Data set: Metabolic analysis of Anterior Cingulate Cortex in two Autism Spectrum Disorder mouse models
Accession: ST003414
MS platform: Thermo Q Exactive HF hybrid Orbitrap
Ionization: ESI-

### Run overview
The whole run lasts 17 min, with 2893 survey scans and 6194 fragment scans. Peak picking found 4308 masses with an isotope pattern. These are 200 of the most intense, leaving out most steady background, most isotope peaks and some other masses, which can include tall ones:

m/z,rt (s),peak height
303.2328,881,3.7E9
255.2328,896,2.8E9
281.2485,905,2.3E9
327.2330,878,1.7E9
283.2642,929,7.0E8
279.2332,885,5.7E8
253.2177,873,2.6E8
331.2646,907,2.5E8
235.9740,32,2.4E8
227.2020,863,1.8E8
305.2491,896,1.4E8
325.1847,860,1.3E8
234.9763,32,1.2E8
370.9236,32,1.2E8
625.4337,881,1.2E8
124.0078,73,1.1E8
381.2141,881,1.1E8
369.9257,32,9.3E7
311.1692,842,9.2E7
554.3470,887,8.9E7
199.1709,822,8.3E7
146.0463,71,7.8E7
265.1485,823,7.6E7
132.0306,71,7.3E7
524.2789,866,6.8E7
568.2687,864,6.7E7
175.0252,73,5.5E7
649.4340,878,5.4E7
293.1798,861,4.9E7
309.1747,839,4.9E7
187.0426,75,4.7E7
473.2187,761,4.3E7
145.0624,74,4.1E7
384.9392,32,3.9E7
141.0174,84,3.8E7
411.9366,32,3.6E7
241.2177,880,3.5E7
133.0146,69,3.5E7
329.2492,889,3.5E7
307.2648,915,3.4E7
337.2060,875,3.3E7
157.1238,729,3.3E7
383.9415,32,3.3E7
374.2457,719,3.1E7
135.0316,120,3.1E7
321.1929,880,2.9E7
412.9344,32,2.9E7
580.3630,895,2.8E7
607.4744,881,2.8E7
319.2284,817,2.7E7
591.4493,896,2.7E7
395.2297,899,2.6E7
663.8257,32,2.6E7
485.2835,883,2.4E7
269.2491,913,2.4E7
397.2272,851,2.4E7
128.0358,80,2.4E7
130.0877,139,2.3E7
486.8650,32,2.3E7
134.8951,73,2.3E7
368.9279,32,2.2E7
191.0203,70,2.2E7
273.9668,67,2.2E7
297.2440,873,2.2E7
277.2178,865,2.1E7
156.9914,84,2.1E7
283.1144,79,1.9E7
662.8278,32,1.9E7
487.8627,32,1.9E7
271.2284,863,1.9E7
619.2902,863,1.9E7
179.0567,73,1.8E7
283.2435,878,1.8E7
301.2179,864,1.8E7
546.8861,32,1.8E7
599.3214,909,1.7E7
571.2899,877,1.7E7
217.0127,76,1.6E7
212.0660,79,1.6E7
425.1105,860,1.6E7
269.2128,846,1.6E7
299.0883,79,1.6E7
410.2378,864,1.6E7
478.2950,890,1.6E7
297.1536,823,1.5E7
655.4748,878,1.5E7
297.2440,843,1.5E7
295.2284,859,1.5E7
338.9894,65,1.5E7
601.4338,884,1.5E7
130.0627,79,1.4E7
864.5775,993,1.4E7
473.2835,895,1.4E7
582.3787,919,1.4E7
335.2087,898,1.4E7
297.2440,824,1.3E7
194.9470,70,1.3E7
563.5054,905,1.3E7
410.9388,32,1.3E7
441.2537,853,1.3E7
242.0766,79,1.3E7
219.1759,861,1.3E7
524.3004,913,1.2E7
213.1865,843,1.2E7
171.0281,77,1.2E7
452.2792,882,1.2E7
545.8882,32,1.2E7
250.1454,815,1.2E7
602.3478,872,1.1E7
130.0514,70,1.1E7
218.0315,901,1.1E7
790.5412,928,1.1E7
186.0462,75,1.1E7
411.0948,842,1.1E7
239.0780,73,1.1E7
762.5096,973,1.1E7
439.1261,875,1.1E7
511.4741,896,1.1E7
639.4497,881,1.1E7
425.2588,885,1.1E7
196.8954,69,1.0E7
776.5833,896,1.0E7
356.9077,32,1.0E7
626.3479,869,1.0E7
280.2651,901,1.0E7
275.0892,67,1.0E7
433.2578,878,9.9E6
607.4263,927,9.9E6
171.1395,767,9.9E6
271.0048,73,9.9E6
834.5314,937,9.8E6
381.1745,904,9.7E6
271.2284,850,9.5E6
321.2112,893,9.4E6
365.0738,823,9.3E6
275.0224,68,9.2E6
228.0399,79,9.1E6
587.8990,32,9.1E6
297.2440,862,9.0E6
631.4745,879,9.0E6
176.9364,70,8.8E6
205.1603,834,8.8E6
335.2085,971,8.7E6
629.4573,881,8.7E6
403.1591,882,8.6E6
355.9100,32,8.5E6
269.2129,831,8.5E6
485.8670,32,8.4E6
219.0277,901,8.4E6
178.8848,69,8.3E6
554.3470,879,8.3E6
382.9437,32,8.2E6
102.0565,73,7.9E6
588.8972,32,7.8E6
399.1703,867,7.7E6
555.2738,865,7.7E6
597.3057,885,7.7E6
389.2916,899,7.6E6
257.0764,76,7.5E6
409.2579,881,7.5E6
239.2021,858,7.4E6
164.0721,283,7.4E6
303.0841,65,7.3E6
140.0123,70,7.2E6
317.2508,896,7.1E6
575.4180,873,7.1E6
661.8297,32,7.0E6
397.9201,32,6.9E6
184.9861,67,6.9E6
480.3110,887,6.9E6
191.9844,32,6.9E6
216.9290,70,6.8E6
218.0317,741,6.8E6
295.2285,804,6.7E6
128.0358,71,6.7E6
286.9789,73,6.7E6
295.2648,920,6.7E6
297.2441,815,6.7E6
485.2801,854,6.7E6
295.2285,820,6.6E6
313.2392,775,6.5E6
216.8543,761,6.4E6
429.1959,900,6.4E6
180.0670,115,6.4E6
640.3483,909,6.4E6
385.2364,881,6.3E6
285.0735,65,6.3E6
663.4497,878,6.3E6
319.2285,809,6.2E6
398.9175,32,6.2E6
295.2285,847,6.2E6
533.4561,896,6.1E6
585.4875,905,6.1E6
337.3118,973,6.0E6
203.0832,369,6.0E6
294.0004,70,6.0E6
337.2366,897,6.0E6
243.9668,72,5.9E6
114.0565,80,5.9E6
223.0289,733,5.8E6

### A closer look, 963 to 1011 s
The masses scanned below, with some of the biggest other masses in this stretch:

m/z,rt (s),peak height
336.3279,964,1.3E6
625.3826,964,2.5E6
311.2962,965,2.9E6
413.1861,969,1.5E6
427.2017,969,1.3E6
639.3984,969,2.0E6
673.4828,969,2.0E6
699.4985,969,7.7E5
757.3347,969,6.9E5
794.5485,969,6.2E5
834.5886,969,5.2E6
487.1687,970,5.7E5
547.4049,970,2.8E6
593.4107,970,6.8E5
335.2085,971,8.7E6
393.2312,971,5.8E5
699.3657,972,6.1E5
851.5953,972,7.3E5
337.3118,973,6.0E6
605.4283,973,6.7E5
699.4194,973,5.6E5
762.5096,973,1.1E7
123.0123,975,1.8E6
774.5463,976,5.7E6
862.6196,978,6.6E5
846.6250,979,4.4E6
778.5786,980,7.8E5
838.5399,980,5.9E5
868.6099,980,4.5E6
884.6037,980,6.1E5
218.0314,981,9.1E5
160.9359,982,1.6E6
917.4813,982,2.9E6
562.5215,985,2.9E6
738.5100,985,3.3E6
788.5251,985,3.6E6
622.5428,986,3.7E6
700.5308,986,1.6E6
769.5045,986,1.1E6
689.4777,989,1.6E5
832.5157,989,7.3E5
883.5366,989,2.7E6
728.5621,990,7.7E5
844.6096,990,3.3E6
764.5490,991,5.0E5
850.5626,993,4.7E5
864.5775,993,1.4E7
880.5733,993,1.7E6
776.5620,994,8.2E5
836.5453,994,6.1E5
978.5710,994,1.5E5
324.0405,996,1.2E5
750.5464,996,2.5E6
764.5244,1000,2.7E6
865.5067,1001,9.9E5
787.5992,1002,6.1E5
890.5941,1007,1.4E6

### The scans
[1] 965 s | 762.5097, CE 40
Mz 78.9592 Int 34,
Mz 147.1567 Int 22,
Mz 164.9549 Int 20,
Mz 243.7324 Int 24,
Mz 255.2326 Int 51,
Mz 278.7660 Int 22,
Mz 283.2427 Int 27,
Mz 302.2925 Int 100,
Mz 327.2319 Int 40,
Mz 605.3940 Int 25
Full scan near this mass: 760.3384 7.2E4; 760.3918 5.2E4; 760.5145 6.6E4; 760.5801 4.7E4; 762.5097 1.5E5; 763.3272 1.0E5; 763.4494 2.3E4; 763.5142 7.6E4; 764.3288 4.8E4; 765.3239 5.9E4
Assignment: Best ion formula, uncertain: C43H73NO8P-. Much of the strong signal is not assigned to this ion.

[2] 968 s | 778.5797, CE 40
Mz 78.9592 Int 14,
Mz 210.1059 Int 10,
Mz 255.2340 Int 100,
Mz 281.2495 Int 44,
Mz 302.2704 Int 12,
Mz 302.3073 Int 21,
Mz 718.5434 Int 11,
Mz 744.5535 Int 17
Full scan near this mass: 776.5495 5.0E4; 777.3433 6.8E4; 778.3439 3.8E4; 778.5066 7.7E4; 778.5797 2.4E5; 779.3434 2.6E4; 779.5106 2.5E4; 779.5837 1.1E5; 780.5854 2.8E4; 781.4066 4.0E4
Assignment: C45H81NO7P-; most likely C45H82NO7P as [M-H]-. No structure assigned. A better scan would help confirm this.
Peak assignments: 78.9592 = O3P-; 255.2340 = C16H31O2-; 281.2495 = C18H33O2-; 302.2704 = C17H36NO3-; 302.3073 = C18H40NO2-

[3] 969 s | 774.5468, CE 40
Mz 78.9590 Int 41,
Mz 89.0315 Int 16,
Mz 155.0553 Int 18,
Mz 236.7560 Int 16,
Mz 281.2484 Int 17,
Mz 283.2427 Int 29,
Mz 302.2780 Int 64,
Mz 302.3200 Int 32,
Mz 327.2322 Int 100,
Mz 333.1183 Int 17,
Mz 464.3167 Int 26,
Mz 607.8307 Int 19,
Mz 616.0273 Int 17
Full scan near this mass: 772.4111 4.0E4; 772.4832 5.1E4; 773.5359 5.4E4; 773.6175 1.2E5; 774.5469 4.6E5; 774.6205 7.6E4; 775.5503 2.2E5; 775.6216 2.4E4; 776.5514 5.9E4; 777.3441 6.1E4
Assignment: C45H77NO7P-; most likely C45H78NO7P as [M-H]-. No structure assigned.

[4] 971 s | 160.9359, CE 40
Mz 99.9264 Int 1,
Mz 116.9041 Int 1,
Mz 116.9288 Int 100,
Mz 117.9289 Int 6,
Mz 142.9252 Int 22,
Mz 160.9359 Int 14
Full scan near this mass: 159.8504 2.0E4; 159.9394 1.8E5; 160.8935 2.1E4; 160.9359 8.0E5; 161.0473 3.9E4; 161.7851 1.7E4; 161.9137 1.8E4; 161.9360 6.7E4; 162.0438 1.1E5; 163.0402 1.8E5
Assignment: Likely inorganic or metal-containing ion.

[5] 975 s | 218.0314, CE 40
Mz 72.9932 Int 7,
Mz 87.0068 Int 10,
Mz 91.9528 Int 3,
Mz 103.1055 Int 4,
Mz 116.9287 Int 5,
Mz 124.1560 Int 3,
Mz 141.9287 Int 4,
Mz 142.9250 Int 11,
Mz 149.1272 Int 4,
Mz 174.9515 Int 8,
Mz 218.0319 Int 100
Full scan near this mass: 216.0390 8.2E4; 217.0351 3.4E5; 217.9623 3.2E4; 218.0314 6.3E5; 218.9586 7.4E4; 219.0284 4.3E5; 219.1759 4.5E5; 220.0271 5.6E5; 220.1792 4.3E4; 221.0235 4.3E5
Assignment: Likely inorganic or metal-containing ion.

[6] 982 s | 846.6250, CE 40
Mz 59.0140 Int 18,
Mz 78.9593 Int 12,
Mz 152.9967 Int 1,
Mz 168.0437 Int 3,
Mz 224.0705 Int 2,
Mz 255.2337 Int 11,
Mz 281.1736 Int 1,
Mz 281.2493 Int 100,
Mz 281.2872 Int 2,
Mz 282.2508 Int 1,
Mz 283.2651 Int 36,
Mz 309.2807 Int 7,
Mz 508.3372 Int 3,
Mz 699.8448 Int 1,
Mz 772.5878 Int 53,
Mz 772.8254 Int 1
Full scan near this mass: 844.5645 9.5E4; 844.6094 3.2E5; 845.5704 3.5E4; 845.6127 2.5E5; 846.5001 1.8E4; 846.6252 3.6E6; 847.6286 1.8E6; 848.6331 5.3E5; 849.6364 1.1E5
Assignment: Lipid: PC 18:0_18:1 (C44H86NO8P, [M+CH3COO]-). Chain lengths come from the fragments; sn-positions and double-bond positions are open.
Peak assignments: 59.0140 = C2H3O2-; 78.9593 = O3P-; 255.2337 = C16H31O2-; 281.2493 = C18H33O2-; 283.2651 = C18H35O2-; 309.2807 = C20H37O2-; 772.5878 = C43H83NO8P- (C3H6O2 lost)

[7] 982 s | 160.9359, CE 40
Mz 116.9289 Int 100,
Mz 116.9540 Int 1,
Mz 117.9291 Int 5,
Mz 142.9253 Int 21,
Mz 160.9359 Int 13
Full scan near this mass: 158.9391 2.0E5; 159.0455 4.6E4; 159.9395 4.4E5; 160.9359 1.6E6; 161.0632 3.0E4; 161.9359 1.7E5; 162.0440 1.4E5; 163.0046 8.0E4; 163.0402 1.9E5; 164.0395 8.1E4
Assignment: Likely inorganic or metal-containing ion.

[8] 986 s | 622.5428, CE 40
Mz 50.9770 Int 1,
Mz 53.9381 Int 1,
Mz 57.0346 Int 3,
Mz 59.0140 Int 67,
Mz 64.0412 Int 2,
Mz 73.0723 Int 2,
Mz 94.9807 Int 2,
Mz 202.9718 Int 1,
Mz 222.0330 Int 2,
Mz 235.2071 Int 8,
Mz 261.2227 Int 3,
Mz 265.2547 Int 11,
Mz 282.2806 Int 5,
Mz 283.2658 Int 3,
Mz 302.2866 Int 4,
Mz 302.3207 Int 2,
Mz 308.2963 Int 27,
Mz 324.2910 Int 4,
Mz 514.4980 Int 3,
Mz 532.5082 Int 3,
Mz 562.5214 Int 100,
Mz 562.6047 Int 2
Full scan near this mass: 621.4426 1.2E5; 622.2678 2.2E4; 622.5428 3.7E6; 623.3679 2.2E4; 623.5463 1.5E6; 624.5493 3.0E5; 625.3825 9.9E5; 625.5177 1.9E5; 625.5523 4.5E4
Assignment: Ion formula C38H72NO5-; adduct and structure open. Class: Fatty Acyls.
Peak assignments: 59.0140 = C2H3O2-; 235.2071 = C16H27O-; 265.2547 = C18H33O-; 282.2806 = C18H36NO-; 302.2866 = C21H36N-; 308.2963 = C20H38NO-; 562.5214 = C36H68NO3- (C2H4O2 lost)

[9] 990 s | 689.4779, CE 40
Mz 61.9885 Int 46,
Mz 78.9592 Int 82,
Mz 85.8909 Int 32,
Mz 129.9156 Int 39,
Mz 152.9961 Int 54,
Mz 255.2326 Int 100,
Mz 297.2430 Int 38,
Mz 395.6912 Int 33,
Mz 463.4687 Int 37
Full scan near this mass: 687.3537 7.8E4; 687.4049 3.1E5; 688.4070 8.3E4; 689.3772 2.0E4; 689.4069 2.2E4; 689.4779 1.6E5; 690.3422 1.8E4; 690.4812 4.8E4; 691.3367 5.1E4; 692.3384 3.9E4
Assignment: Best ion formula, uncertain: C37H70O9P-.

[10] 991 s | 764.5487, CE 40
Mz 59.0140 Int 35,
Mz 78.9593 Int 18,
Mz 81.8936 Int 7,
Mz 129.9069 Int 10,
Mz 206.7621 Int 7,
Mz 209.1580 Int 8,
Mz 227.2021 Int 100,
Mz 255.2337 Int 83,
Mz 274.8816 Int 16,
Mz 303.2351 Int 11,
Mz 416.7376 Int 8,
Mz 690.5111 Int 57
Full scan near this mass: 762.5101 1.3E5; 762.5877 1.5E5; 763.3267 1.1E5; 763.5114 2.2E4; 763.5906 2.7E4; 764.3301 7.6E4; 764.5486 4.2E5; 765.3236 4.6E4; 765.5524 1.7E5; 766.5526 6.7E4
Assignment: The fragments point to phosphatidylcholine: PC 14:0_16:0, C38H76NO8P, [M+CH3COO]-. The spectrum gives chain length, not branching or attachment site.
Peak assignments: 59.0140 = C2H3O2-; 78.9593 = O3P-; 227.2021 = C14H27O2-; 255.2337 = C16H31O2-; 690.5111 = C37H73NO8P- (C3H6O2 lost)

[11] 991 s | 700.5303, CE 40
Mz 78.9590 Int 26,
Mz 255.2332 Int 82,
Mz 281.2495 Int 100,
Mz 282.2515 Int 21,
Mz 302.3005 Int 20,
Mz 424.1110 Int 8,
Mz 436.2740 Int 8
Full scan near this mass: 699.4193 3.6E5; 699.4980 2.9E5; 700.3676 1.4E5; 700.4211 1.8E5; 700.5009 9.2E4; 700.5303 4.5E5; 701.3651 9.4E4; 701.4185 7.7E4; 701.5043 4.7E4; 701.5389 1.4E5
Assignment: C39H75NO7P-; most likely C39H76NO7P as [M-H]-. No structure assigned. Class: Glycerophospholipids.
Peak assignments: 78.9590 = O3P-; 255.2332 = C16H31O2-; 281.2495 = C18H33O2-

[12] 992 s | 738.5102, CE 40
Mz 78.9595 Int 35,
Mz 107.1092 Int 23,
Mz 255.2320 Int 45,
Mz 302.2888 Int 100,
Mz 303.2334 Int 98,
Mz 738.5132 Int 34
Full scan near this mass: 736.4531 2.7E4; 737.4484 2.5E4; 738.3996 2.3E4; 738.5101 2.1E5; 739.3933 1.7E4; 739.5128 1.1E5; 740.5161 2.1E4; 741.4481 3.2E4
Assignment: Ion formula C41H73NO8P-; adduct and structure open.

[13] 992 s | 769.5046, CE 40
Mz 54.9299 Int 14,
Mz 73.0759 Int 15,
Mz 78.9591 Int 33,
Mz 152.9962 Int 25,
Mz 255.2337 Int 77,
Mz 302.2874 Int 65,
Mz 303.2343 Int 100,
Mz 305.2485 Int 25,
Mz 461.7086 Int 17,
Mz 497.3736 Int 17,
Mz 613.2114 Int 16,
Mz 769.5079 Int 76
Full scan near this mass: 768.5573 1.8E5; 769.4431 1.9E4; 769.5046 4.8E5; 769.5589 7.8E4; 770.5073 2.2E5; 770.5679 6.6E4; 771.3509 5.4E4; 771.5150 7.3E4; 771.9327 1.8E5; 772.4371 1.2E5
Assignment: [M-H]- of PG 16:0_20:4, C42H75O10P (rule-based lipid annotation).
Peak assignments: 78.9591 = O3P-; 152.9962 = C3H6O5P-; 255.2337 = C16H31O2-; 303.2343 = C20H31O2-; 769.5079 = C42H74O10P- precursor

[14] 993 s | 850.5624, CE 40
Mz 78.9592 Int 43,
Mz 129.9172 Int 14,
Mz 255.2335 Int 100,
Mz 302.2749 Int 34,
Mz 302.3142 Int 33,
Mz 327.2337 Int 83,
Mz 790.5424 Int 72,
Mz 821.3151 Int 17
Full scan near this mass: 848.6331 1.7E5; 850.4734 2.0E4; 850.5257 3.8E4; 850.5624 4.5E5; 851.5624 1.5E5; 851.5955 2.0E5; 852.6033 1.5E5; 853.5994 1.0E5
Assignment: PC 16:0_22:6, C46H80NO8P, [M+HCOO]-; phosphatidylcholine by its class-specific fragments.
Peak assignments: 78.9592 = O3P-; 255.2335 = C16H31O2-; 327.2337 = C22H31O2-; 790.5424 = C45H77NO8P- (C2H4O2 lost)

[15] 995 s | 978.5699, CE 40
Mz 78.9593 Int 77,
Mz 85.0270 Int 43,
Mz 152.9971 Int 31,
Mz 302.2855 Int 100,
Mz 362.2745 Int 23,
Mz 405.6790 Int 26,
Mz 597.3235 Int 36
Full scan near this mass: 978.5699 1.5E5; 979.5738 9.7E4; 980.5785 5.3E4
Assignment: Ion formula C50H84F3NO12P-; adduct and structure open. This ion alone may not settle the call.
Peak assignments: 78.9593 = O3P-; 85.0270 = C2H4F3-; 302.2855 = C21H36N-

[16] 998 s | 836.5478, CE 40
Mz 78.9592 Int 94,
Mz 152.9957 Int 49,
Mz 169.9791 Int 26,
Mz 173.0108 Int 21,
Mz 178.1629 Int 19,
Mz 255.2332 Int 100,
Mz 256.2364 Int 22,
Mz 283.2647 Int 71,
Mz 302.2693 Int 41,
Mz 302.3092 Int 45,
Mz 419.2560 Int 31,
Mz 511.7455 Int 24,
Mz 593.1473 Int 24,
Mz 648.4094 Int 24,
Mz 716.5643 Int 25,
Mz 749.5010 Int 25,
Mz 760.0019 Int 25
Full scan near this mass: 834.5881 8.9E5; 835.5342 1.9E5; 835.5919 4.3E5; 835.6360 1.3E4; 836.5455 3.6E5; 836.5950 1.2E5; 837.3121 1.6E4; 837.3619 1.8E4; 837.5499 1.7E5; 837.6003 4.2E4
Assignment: Likely the lipid PS 40:5 (C46H80NO10P, [M-H]-). A better scan would help confirm this.
Peak assignments: 78.9592 = O3P-; 152.9957 = C3H6O5P-; 255.2332 = C16H31O2-; 283.2647 = C18H35O2-

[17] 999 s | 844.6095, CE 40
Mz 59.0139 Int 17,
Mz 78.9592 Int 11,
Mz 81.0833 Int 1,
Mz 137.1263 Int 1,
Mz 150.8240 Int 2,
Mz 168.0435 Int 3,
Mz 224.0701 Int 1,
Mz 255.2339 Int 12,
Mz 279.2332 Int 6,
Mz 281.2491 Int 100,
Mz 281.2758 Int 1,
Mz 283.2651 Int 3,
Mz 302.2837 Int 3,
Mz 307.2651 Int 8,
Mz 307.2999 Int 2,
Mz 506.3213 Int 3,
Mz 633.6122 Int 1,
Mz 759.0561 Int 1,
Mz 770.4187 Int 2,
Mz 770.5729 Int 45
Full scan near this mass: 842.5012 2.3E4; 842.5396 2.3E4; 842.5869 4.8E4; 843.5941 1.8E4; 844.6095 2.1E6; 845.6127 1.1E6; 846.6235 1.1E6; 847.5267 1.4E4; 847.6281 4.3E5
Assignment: phosphatidylcholine; PC 18:1_18:1; C44H84NO8P; [M+CH3COO]-. Chain lengths come from the fragments; sn-positions and double-bond positions are open.
Peak assignments: 59.0139 = C2H3O2-; 78.9592 = O3P-; 255.2339 = C16H31O2-; 279.2332 = C18H31O2-; 281.2491 = C18H33O2-; 307.2651 = C20H35O2-; 770.5729 = C43H81NO8P- (C3H6O2 lost)

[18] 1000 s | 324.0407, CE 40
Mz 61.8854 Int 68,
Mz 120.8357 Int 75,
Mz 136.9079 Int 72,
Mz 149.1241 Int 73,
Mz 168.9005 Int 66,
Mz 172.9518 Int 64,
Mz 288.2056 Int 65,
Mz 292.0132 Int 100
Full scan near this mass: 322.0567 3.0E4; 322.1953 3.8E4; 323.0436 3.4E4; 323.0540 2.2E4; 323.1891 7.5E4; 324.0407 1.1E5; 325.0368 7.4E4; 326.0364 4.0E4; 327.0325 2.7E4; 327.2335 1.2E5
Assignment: Likely inorganic or metal-containing ion.

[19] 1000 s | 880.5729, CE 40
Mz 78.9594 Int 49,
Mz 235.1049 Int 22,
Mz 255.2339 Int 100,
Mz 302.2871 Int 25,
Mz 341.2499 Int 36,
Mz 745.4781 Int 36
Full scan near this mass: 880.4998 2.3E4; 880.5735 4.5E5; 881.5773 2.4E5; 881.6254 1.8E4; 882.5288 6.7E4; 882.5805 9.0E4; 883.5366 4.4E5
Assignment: Best ion formula, uncertain: C48H83NO11P-. A better scan would help confirm this.
Peak assignments: 78.9594 = O3P-; 255.2339 = C16H31O2-; 302.2871 = C21H36N-; 341.2499 = C23H33O2-

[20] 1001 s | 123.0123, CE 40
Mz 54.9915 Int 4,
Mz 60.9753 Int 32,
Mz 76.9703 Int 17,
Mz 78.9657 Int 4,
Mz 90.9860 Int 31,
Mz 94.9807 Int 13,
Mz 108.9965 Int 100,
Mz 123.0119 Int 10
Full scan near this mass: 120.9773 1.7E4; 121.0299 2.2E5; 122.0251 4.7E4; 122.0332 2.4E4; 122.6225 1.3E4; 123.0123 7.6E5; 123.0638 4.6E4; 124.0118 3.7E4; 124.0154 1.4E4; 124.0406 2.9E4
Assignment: Best ion formula, uncertain: C3H7O3S-.
Peak assignments: 60.9753 = CHOS- (C2H6O2 lost); 76.9703 = CHO2S- (C2H6O lost); 90.9860 = C2H3O2S- (CH4O lost); 94.9807 = CH3O3S- (C2H4 lost); 108.9965 = C2H5O3S- (CH2 lost); 123.0119 = C3H7O3S- precursor

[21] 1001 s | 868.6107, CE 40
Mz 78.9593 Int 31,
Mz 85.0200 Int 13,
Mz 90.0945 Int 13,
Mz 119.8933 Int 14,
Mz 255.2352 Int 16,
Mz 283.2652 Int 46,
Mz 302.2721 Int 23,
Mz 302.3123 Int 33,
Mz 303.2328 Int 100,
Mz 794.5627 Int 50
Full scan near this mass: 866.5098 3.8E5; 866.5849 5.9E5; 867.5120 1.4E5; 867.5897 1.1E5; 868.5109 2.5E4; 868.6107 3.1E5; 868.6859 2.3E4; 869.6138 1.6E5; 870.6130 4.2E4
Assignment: This mass peaks at the same time as that of scan 6, and together they fit one molecule, C44H86NO8P, as [M+CH3COO]- there and [M-H+CH3COONa]- here. From this scan alone: Likely the lipid PC 38:4 (C46H84NO8P, [M+CH3COO]-).
Peak assignments: 78.9593 = O3P-; 283.2652 = C18H35O2-; 303.2328 = C20H31O2-

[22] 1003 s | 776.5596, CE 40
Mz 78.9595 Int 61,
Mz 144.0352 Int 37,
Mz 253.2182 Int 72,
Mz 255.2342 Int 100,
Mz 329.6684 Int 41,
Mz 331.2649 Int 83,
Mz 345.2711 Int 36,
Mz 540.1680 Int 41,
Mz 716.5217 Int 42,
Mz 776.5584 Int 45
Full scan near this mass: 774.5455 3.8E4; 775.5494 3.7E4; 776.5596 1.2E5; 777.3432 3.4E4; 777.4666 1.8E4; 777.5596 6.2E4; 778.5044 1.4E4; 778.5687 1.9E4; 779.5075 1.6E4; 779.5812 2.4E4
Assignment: Best ion formula, uncertain: C45H79NO7P-. A better scan would help confirm this.
Peak assignments: 78.9595 = O3P-; 253.2182 = C16H29O2-; 255.2342 = C16H31O2-; 331.2649 = C22H35O2-; 776.5584 = C45H79NO7P- precursor

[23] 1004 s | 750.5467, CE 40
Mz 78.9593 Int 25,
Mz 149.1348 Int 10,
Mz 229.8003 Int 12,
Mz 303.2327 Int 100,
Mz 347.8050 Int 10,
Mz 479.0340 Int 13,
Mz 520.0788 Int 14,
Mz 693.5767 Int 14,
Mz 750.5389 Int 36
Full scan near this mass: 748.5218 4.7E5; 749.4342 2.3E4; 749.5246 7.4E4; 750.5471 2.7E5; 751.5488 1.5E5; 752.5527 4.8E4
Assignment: Best ion formula, uncertain: C43H77NO7P-.

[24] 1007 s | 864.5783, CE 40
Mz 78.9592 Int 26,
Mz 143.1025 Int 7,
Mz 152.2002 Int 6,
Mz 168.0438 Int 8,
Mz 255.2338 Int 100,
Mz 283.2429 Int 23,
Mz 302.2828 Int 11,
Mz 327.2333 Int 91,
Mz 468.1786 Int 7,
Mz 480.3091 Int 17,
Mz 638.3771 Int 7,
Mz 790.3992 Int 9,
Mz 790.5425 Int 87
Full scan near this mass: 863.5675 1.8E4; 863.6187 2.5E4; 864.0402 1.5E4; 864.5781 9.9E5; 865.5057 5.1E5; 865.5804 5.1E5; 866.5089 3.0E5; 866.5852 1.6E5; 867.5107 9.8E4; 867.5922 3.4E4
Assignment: This mass peaks at the same time as that of scan 14, and together they fit one molecule, C46H80NO8P, as [M+HCOO]- there and [M+CH3COO]- here. [M+CH3COO]- of PC 16:0_22:6, C46H80NO8P (rule-based lipid annotation).
Peak assignments: 78.9592 = O3P-; 168.0438 = C4H11NO4P-; 255.2338 = C16H31O2-; 327.2333 = C22H31O2-; 480.3091 = C27H44O7-•; 790.5425 = C45H77NO8P- (C3H6O2 lost)

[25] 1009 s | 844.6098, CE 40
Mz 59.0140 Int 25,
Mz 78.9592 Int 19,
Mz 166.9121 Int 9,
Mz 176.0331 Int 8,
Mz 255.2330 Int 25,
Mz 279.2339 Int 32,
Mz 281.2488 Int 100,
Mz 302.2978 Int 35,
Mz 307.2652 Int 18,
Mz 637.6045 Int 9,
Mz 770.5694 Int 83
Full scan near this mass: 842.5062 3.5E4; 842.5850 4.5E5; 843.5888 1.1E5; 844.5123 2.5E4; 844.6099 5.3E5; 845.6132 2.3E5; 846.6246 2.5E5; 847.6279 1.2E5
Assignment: Fragments are those of a phosphatidylcholine. Mass fits PC 18:1_18:1, C44H84NO8P, as [M+CH3COO]-. Double-bond positions are not determined.
Peak assignments: 59.0140 = C2H3O2-; 78.9592 = O3P-; 176.0331 = C2H11NO6P-; 255.2330 = C16H31O2-; 279.2339 = C18H31O2-; 281.2488 = C18H33O2-; 307.2652 = C20H35O2-

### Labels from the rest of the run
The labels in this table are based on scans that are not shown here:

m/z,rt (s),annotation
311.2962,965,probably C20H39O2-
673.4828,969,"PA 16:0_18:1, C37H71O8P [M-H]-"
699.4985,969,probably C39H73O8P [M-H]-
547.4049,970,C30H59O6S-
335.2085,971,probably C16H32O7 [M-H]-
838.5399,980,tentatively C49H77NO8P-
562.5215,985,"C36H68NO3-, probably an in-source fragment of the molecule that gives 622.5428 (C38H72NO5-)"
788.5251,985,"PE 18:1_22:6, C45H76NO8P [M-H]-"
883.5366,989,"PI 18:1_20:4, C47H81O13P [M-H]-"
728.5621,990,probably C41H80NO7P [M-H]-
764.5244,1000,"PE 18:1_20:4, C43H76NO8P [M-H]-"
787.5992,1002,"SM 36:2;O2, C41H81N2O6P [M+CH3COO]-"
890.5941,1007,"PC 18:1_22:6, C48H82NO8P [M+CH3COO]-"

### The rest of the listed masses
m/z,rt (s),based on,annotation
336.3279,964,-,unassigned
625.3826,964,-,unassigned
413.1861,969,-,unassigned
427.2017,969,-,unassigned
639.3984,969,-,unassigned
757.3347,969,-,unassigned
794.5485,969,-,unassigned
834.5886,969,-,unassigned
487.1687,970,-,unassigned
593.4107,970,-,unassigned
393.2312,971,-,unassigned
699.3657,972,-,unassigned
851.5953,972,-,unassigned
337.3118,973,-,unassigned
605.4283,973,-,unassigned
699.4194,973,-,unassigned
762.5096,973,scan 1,tentatively C43H73NO8P- (the spectrum may be mixed)
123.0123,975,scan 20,tentatively C3H7O3S-
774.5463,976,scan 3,probably C45H78NO7P [M-H]-
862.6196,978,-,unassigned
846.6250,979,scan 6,"PC 18:0_18:1, C44H86NO8P [M+CH3COO]-"
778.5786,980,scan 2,probably C45H82NO7P [M-H]-
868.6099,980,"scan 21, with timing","likely PC 38:4, C46H84NO8P [M+CH3COO]-, though it may just be [M-H+CH3COONa]- of the molecule that gives 846.6250 (PC 18:0_18:1)"
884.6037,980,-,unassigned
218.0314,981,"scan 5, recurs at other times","probably an inorganic or metal-containing ion (perhaps background, or a peak's tail)"
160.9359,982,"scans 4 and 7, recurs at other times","probably an inorganic or metal-containing ion (perhaps background, or a peak's tail)"
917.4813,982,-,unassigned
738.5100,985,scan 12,probably C41H73NO8P-
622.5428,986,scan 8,C38H72NO5-
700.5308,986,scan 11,probably C39H76NO7P [M-H]-
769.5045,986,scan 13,"PG 16:0_20:4 or its isomer BMP, C42H75O10P [M-H]-"
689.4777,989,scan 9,tentatively C37H70O9P-
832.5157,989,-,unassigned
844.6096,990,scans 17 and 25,"PC 18:1_18:1, C44H84NO8P [M+CH3COO]-"
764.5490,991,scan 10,"PC 14:0_16:0, C38H76NO8P [M+CH3COO]-"
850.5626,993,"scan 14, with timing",probably [M+HCOO]- of the molecule that gives 864.5775 (PC 16:0_22:6)
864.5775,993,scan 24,"PC 16:0_22:6, C46H80NO8P [M+CH3COO]-"
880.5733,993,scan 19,tentatively C48H83NO11P-
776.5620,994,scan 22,tentatively C45H79NO7P-
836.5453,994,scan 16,"likely PS 40:5, C46H80NO10P [M-H]-"
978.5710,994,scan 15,probably C50H84F3NO12P-
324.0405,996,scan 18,probably an inorganic or metal-containing ion
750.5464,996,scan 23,tentatively C43H77NO7P-
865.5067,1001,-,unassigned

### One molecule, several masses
- At 993 s, 2 masses probably come from one molecule, PC 16:0_22:6 (C46H80NO8P): 864.5775 [M+CH3COO]- and 850.5626 [M+HCOO]-.